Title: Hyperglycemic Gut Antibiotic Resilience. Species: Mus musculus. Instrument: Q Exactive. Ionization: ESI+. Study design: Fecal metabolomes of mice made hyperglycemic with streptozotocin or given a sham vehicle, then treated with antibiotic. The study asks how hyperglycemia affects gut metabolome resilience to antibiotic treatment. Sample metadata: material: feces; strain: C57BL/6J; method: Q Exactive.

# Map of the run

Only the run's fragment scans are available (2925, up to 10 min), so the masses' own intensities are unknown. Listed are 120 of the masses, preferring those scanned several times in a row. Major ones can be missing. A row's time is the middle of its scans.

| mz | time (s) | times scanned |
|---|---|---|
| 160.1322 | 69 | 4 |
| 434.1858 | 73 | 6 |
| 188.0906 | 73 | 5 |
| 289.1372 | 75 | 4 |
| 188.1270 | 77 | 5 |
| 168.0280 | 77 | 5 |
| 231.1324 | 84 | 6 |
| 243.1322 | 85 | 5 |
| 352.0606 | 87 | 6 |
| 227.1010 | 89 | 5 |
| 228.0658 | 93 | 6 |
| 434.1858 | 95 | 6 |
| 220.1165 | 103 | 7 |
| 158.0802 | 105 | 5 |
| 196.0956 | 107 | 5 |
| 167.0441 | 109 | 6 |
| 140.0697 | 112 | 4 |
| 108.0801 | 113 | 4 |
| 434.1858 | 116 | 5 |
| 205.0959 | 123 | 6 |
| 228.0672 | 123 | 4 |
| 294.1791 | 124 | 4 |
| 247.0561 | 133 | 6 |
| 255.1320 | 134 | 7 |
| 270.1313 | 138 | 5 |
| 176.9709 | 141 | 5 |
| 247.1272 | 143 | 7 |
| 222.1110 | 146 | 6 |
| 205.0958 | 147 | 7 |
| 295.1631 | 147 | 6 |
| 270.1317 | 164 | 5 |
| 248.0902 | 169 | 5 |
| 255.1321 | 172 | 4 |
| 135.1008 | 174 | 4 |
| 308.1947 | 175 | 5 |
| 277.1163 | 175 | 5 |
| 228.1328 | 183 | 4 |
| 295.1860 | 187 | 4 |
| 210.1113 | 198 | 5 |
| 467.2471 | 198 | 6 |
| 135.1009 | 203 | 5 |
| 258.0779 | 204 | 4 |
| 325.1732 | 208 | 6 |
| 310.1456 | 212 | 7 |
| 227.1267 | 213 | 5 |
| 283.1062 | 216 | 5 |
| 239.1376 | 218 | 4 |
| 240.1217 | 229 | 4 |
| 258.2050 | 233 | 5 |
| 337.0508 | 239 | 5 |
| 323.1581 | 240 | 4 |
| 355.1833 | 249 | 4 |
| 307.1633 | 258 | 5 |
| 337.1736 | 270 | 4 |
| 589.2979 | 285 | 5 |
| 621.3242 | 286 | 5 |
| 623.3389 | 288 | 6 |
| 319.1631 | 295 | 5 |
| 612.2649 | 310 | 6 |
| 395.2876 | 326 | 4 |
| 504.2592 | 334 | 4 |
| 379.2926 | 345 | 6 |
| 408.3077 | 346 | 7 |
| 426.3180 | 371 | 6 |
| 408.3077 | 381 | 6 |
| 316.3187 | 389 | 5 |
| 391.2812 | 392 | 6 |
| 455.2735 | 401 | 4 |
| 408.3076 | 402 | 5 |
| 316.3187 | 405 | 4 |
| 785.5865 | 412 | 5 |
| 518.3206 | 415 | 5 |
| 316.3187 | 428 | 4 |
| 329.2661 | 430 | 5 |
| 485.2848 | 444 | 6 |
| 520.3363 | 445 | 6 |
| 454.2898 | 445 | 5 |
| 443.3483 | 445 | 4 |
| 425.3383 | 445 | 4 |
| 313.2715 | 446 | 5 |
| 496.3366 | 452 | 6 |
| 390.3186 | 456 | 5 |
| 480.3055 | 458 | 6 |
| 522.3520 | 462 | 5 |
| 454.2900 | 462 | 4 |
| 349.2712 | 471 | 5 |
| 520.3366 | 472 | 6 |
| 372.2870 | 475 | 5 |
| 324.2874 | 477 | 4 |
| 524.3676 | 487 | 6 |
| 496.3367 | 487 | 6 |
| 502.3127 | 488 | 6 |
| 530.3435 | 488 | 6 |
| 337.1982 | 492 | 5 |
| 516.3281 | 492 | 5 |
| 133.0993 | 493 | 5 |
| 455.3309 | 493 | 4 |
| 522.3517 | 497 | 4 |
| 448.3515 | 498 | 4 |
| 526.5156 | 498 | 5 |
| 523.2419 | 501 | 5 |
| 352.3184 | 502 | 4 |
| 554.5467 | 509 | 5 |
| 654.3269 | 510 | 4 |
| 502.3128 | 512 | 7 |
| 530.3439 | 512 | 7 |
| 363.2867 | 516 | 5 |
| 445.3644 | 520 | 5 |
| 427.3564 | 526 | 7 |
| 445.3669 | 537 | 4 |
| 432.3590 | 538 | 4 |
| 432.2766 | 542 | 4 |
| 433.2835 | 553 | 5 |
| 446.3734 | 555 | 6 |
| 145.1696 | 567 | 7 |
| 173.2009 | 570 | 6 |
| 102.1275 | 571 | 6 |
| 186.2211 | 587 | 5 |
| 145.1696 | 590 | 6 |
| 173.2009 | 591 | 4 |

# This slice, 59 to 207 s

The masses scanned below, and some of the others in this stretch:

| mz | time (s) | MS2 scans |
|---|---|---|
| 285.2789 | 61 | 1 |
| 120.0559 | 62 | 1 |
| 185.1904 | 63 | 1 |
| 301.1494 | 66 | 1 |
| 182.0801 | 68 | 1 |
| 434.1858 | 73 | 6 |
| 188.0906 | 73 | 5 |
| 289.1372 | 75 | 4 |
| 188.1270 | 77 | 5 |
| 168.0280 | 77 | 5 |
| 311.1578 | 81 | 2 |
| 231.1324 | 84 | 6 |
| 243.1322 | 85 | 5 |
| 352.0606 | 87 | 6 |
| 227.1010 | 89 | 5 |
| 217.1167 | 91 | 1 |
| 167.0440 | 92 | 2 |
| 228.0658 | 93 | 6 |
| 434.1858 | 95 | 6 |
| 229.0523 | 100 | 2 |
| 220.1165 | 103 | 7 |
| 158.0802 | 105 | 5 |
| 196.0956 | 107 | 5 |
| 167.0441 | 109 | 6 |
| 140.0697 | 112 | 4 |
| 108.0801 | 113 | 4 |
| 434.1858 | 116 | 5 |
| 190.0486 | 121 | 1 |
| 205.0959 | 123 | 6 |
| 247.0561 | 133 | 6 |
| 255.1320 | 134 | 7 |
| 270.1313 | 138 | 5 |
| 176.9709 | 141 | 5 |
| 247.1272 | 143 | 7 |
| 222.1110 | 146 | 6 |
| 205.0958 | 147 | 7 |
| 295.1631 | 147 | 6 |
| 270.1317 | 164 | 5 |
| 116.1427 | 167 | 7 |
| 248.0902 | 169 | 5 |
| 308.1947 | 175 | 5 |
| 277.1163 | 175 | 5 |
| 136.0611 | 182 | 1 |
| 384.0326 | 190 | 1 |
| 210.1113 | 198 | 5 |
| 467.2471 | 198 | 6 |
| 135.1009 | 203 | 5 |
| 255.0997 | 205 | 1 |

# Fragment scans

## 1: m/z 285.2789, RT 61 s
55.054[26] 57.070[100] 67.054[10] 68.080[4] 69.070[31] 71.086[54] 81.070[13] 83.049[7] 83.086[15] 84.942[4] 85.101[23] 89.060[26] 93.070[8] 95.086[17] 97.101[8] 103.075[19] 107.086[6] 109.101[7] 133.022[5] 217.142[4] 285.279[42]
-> Tentatively stearic acid, CCCCCCCCCCCCCCCCCC(=O)O or a related isomer (C18H36O2, [M+H]+). Likely class: Fatty Acyls.
Assigned peaks:
285.279 = C18H37O2+ (precursor)
109.101 = C8H13+
103.075 = C5H11O2+
97.101 = C7H13+
95.086 = C7H11+
93.070 = C7H9+
85.101 = C6H13+
83.086 = C6H11+
83.049 = C5H7O+
81.070 = C6H9+
71.086 = C5H11+
69.070 = C5H9+
67.054 = C5H7+
57.070 = C4H9+
55.054 = C4H7+

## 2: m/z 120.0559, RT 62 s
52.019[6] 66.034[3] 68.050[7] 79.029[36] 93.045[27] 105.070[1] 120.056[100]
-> Ion formula probably C6H6N3+.
Assigned peaks:
120.056 = C6H6N3+ (precursor)
93.045 = C5H5N2+ (loss of HCN)
79.029 = C4H3N2+ (loss of C2H3N)
66.034 = C4H4N+ (loss of C2H2N2)
52.019 = C3H2N+ (loss of C3H4N2)

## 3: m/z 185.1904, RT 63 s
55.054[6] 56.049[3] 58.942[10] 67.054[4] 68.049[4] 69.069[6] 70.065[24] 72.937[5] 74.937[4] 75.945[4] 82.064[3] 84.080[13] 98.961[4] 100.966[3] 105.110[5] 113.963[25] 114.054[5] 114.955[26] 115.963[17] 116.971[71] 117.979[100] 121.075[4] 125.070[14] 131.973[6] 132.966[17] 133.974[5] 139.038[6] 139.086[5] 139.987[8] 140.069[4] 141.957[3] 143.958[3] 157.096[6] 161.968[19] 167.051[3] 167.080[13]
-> Likely inorganic or metal-containing ion.

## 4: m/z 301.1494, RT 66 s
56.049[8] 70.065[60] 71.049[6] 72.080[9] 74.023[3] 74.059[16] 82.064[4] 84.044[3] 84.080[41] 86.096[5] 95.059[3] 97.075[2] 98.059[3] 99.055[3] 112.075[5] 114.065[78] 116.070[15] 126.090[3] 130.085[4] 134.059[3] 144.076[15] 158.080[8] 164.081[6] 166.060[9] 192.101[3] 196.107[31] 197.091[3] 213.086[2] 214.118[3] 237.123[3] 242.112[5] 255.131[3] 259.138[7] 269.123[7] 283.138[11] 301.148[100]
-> Ion formula probably C12H21N4O5+.
Assigned peaks:
301.148 = C12H21N4O5+ (precursor)
283.138 = C12H19N4O4+ (loss of H2O)
269.123 = C11H17N4O4+ (loss of CH4O)
259.138 = C10H19N4O4+ (loss of C2H2O)
242.112 = C10H16N3O4+ (loss of C2H5NO)
196.107 = C9H14N3O2+
166.060 = C7H8N3O2+
164.081 = C8H10N3O+
158.080 = C7H12NO3+
144.076 = C5H10N3O2+
130.085 = C6H12NO2+
114.065 = C4H8N3O+
112.075 = C6H10NO+
86.096 = C5H12N+
84.080 = C5H10N+
84.044 = C4H6NO+
82.064 = C5H8N+
74.059 = C3H8NO+
72.080 = C4H10N+
71.049 = C4H7O+
70.065 = C4H8N+
56.049 = C3H6N+

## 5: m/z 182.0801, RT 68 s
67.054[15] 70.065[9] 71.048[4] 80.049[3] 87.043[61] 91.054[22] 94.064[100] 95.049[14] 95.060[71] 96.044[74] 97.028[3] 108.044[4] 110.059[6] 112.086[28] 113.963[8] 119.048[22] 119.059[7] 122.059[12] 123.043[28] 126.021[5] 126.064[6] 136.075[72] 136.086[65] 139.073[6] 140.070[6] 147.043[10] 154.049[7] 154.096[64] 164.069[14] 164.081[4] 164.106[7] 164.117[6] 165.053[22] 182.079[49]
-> Ion C9H12NO3+, likely [M+H]+ of C9H11NO3; structure open.
Structure candidates for C9H11NO3 [M+H]+, most likely first:
Tyrosine, NC(Cc1ccc(O)cc1)C(=O)O, p=28%
none of these, p=72%
Assigned peaks:
182.079 = C9H12NO3+ (precursor)
165.053 = C9H9O3+ (loss of NH3)
164.069 = C9H10NO2+ (loss of H2O)
154.049 = C7H8NO3+ (loss of C2H4)
147.043 = C9H7O2+ (loss of H2O + NH3)
140.070 = C7H10NO2+ (loss of C2H2O)
136.075 = C8H10NO+ (loss of CH2O2)
123.043 = C7H7O2+ (loss of C2H5NO)
122.059 = C7H8NO+ (loss of C2H4O2)
119.048 = C8H7O+ (loss of CH5NO2)
110.059 = C6H8NO+ (loss of C3H4O2)
108.044 = C6H6NO+ (loss of C3H6O2)
96.044 = C5H6NO+ (loss of C4H6O2)
95.049 = C6H7O+ (loss of C3H5NO2)
94.064 = C6H8N+ (loss of C3H4O3)
91.054 = C7H7+ (loss of C2H5NO3)
87.043 = C4H7O2+ (loss of C5H5NO)
71.048 = C4H7O+
70.065 = C4H8N+
67.054 = C5H7+

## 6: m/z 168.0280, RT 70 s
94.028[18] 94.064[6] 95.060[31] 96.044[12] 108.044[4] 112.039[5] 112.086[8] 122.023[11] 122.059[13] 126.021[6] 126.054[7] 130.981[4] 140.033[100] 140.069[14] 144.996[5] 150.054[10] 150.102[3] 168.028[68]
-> Ion C7H6NO4+, likely [M+H]+ of C7H5NO4; structure open.
Structure candidates for C7H5NO4 [M+H]+, most likely first:
2,6-Pyridinedicarboxylic acid, O=C(O)c1cccc(C(=O)O)n1, p=13%
Lutidinic acid, O=C(O)c1ccnc(C(=O)O)c1, p=9%
Dinicotinic acid, O=C(O)c1cncc(C(=O)O)c1, p=4%
6-formyl-4-oxo-1H-pyridine-2-carboxylic acid, O=Cc1cc(=O)cc(C(=O)O)[nH]1, p=4%
none of these, p=70%
Assigned peaks:
168.028 = C7H6NO4+ (precursor)
140.033 = C6H6NO3+ (loss of CO)
122.023 = C6H4NO2+ (loss of CH2O2)
112.039 = C5H6NO2+ (loss of C2O2)
96.044 = C5H6NO+ (loss of C2O3)
94.028 = C5H4NO+ (loss of C2H2O3)

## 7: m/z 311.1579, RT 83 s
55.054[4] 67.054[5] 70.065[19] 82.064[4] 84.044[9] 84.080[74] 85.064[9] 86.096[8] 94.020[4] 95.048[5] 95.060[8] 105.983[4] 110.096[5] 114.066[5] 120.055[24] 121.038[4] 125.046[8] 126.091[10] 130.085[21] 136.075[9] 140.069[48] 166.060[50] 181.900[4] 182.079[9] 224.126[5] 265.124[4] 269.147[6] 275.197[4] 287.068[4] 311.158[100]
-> Ion formula probably C15H23N2O5+. This ion alone may not settle the call.
Assigned peaks:
311.158 = C15H23N2O5+ (precursor)
269.147 = C13H21N2O4+ (loss of C2H2O)
224.126 = C12H18NO3+ (loss of C3H5NO2)
182.079 = C9H12NO3+
140.069 = C7H10NO2+
136.075 = C8H10NO+
130.085 = C6H12NO2+
126.091 = C7H12NO+
125.046 = C6H7NO2+•
121.038 = C6H5N2O+
110.096 = C7H12N+
95.060 = C5H7N2+
95.048 = C6H7O+
86.096 = C5H12N+
85.064 = C5H9O+
84.080 = C5H10N+
84.044 = C4H6NO+
82.064 = C5H8N+
70.065 = C4H8N+
67.054 = C5H7+
55.054 = C4H7+

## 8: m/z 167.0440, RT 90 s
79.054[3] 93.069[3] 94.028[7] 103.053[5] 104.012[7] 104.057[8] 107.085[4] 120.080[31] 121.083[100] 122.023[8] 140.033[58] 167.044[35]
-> Ion C7H7N2O3+, likely [M+H]+ of C7H6N2O3; structure open. Much of the strong signal is not assigned to this ion.

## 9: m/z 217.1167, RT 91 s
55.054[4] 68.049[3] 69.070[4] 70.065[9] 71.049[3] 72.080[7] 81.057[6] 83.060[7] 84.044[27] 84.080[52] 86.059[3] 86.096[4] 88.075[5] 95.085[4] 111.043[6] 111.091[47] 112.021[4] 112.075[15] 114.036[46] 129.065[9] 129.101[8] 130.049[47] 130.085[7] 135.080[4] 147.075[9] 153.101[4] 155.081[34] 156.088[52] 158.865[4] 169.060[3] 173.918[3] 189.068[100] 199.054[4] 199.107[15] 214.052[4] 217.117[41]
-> Ion formula C9H17N2O4+; adduct and structure open. Likely class: Carboxylic acids and derivatives.
Assigned peaks:
217.117 = C9H17N2O4+ (precursor)
199.107 = C9H15N2O3+ (loss of H2O)
155.081 = C7H11N2O2+ (loss of C2H6O2)
147.075 = C5H11N2O3+ (loss of C4H6O)
130.085 = C6H12NO2+ (loss of C3H5NO2)
130.049 = C5H8NO3+ (loss of C4H9NO)
129.101 = C6H13N2O+ (loss of C3H4O3)
129.065 = C5H9N2O2+ (loss of C4H8O2)
112.075 = C6H10NO+
111.091 = C6H11N2+
111.043 = C6H7O2+
95.085 = C7H11+
88.075 = C4H10NO+
84.080 = C5H10N+
84.044 = C4H6NO+
83.060 = C4H7N2+
72.080 = C4H10N+
70.065 = C4H8N+
69.070 = C5H9+
55.054 = C4H7+

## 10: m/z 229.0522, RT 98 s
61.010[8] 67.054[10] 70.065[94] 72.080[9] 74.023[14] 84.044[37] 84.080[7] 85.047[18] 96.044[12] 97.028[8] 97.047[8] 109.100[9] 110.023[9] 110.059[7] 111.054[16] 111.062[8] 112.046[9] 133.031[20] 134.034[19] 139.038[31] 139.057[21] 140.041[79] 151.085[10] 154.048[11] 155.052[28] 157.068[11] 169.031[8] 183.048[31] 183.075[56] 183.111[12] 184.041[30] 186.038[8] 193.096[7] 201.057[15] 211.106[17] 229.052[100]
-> Ion formula C9H10NO6+; adduct and structure open. The selected precursor is its M+1 isotope peak.

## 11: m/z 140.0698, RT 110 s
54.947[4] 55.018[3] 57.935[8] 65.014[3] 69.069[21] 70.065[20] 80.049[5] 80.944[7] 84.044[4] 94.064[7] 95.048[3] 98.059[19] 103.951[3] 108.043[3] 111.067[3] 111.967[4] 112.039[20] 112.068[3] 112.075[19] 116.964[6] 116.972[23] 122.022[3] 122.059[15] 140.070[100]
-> Ion formula C7H10NO2+; adduct and structure open.
Assigned peaks:
140.070 = C7H10NO2+ (precursor)
122.059 = C7H8NO+ (loss of H2O)
112.075 = C6H10NO+ (loss of CO)
112.039 = C5H6NO2+ (loss of C2H4)
108.043 = C6H6NO+ (loss of CH4O)
98.059 = C5H8NO+ (loss of C2H2O)
95.048 = C6H7O+ (loss of CH3NO)
94.064 = C6H8N+ (loss of CH2O2)
84.044 = C4H6NO+ (loss of C3H4O)
80.049 = C5H6N+ (loss of C2H4O2)
70.065 = C4H8N+ (loss of C3H2O2)
69.069 = C5H9+ (loss of C2HNO2)
55.018 = C3H3O+ (loss of C4H7NO)

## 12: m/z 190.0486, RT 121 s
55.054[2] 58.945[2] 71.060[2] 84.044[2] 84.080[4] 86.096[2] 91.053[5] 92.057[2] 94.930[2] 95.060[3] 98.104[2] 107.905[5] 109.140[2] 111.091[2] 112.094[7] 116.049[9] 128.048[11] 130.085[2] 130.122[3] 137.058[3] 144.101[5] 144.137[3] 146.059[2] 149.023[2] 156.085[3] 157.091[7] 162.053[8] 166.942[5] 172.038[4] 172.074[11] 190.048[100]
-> Ion formula C10H8NO3+; adduct and structure open. May be an in-source fragment.

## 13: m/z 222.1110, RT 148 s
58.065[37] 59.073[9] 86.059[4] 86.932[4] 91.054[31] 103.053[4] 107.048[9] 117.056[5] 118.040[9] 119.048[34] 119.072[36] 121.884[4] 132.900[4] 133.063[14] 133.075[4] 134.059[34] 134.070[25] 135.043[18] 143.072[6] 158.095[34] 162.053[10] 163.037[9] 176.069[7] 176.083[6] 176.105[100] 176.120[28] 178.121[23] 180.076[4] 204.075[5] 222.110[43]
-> Ion C12H16NO3+, likely [M+H]+ of C12H15NO3; structure open.
Assigned peaks:
222.110 = C12H16NO3+ (precursor)
178.121 = C11H16NO+ (loss of CO2)
176.069 = C10H10NO2+ (loss of C2H6O)
163.037 = C9H7O3+ (loss of C3H9N)
162.053 = C9H8NO2+ (loss of C3H8O)
158.095 = C11H12N+ (loss of CH2O2 + H2O)
135.043 = C8H7O2+ (loss of C4H9NO)
134.059 = C8H8NO+ (loss of C4H8O2)
119.072 = C8H9N+•
119.048 = C8H7O+
107.048 = C7H7O+
103.053 = C8H7+
91.054 = C7H7+
58.065 = C3H8N+

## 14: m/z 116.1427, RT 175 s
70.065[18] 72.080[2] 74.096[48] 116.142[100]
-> Ion C7H18N+, likely [M+H]+ of C7H17N; structure open. Likely class: Organonitrogen compounds.
Assigned peaks:
116.142 = C7H18N+ (precursor)
74.096 = C4H12N+ (loss of C3H6)
72.080 = C4H10N+ (loss of C3H8)

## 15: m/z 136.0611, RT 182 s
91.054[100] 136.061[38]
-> Ion formula probably C5H6N5+. Much of the strong signal is not assigned to this ion.

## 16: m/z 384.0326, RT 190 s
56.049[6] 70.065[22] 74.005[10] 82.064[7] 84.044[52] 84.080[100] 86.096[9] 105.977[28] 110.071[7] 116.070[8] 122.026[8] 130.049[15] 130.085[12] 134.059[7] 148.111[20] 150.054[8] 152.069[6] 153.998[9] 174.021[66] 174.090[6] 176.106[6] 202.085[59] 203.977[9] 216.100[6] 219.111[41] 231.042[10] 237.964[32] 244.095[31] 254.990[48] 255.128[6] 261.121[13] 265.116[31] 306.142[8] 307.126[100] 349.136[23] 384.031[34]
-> Precursor loses C5H7NO3 to 254.990. Low-mass fragments fit 148.111 C10H14N+, 130.085 C6H12NO2+, 130.049 C5H8NO3+, 116.070 C5H10NO2+, 86.096 C5H12N+, 84.080 C5H10N+, 84.044 C4H6NO+, 82.064 C5H8N+, 70.065 C4H8N+, 56.049 C3H6N+. Often a marker: 84.080 (lysine or pipecolate immonium), 84.044 (glutamate or glutamine fragment), 70.065 (proline immonium); isomers are possible.

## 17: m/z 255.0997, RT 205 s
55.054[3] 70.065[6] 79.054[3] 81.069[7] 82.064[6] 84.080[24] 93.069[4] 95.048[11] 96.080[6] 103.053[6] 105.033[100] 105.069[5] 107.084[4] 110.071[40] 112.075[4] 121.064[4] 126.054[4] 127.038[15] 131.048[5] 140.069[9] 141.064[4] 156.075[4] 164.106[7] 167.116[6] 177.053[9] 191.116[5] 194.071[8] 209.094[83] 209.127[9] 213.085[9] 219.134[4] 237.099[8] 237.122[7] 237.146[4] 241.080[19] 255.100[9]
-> Precursor loses CH2O2 to 209.094. Low-mass fragments fit 127.038 C6H7O3+, 110.071 C5H8N3+, 103.053 C8H7+, 96.080 C6H10N+, 95.048 C6H7O+, 84.080 C5H10N+, 82.064 C5H8N+, 81.069 C6H9+, 70.065 C4H8N+. Often a marker: 110.071 (histidine immonium), 84.080 (lysine or pipecolate immonium); isomers are possible.

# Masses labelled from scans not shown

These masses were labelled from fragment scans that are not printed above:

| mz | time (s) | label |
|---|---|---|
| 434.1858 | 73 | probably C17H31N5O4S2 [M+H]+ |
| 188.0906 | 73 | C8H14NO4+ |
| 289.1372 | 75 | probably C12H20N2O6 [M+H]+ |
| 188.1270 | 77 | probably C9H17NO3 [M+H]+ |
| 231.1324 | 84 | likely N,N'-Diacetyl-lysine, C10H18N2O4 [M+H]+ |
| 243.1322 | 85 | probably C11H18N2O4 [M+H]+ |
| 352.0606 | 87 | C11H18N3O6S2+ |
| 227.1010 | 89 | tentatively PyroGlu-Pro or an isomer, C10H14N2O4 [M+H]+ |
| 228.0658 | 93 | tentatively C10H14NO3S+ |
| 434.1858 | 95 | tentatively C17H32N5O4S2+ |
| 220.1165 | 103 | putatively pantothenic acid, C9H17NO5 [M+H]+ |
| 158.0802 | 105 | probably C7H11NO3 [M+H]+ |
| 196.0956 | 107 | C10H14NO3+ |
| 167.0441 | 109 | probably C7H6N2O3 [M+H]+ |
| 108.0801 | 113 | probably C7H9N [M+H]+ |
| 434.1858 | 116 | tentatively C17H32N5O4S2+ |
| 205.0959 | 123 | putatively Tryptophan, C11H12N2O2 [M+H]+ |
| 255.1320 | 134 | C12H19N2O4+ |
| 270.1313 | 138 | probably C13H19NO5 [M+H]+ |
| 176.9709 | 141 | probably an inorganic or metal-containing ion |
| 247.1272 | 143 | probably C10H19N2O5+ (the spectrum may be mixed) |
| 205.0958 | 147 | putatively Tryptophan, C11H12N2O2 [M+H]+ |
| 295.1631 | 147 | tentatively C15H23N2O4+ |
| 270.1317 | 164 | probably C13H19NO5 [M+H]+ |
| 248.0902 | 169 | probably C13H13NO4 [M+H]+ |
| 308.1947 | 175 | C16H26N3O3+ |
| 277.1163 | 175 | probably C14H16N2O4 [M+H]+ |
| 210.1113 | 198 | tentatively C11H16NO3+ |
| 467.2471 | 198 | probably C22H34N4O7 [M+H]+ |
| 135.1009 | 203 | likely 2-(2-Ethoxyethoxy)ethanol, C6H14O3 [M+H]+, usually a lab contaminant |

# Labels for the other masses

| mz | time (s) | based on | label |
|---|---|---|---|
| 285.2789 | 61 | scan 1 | tentatively stearic acid or an isomer, C18H36O2 [M+H]+ |
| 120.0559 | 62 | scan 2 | tentatively C6H6N3+ |
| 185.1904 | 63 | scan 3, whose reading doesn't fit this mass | not assigned |
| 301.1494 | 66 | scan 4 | tentatively C12H21N4O5+ |
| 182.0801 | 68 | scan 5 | probably C9H11NO3 [M+H]+ |
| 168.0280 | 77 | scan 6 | probably C7H5NO4 [M+H]+ |
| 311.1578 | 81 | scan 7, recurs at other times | tentatively C15H23N2O5+ (perhaps background, or a peak's tail) |
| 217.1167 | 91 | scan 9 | C9H17N2O4+ |
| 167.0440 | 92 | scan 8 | probably C7H6N2O3 [M+H]+ (the spectrum may be mixed) |
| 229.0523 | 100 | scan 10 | perhaps an isotope peak of C9H10NO6+ |
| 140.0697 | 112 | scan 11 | C7H10NO2+ |
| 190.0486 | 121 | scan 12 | probably C10H8NO3+ |
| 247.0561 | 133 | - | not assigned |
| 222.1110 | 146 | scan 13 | probably C12H15NO3 [M+H]+ |
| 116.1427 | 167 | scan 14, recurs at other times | probably C7H17N [M+H]+ (perhaps background, or a peak's tail) |
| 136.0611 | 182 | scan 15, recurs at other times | tentatively C5H6N5+ (the spectrum may be mixed) (perhaps background, or a peak's tail) |
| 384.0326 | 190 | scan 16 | not assigned |
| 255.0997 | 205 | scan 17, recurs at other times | not assigned (perhaps background, or a peak's tail) |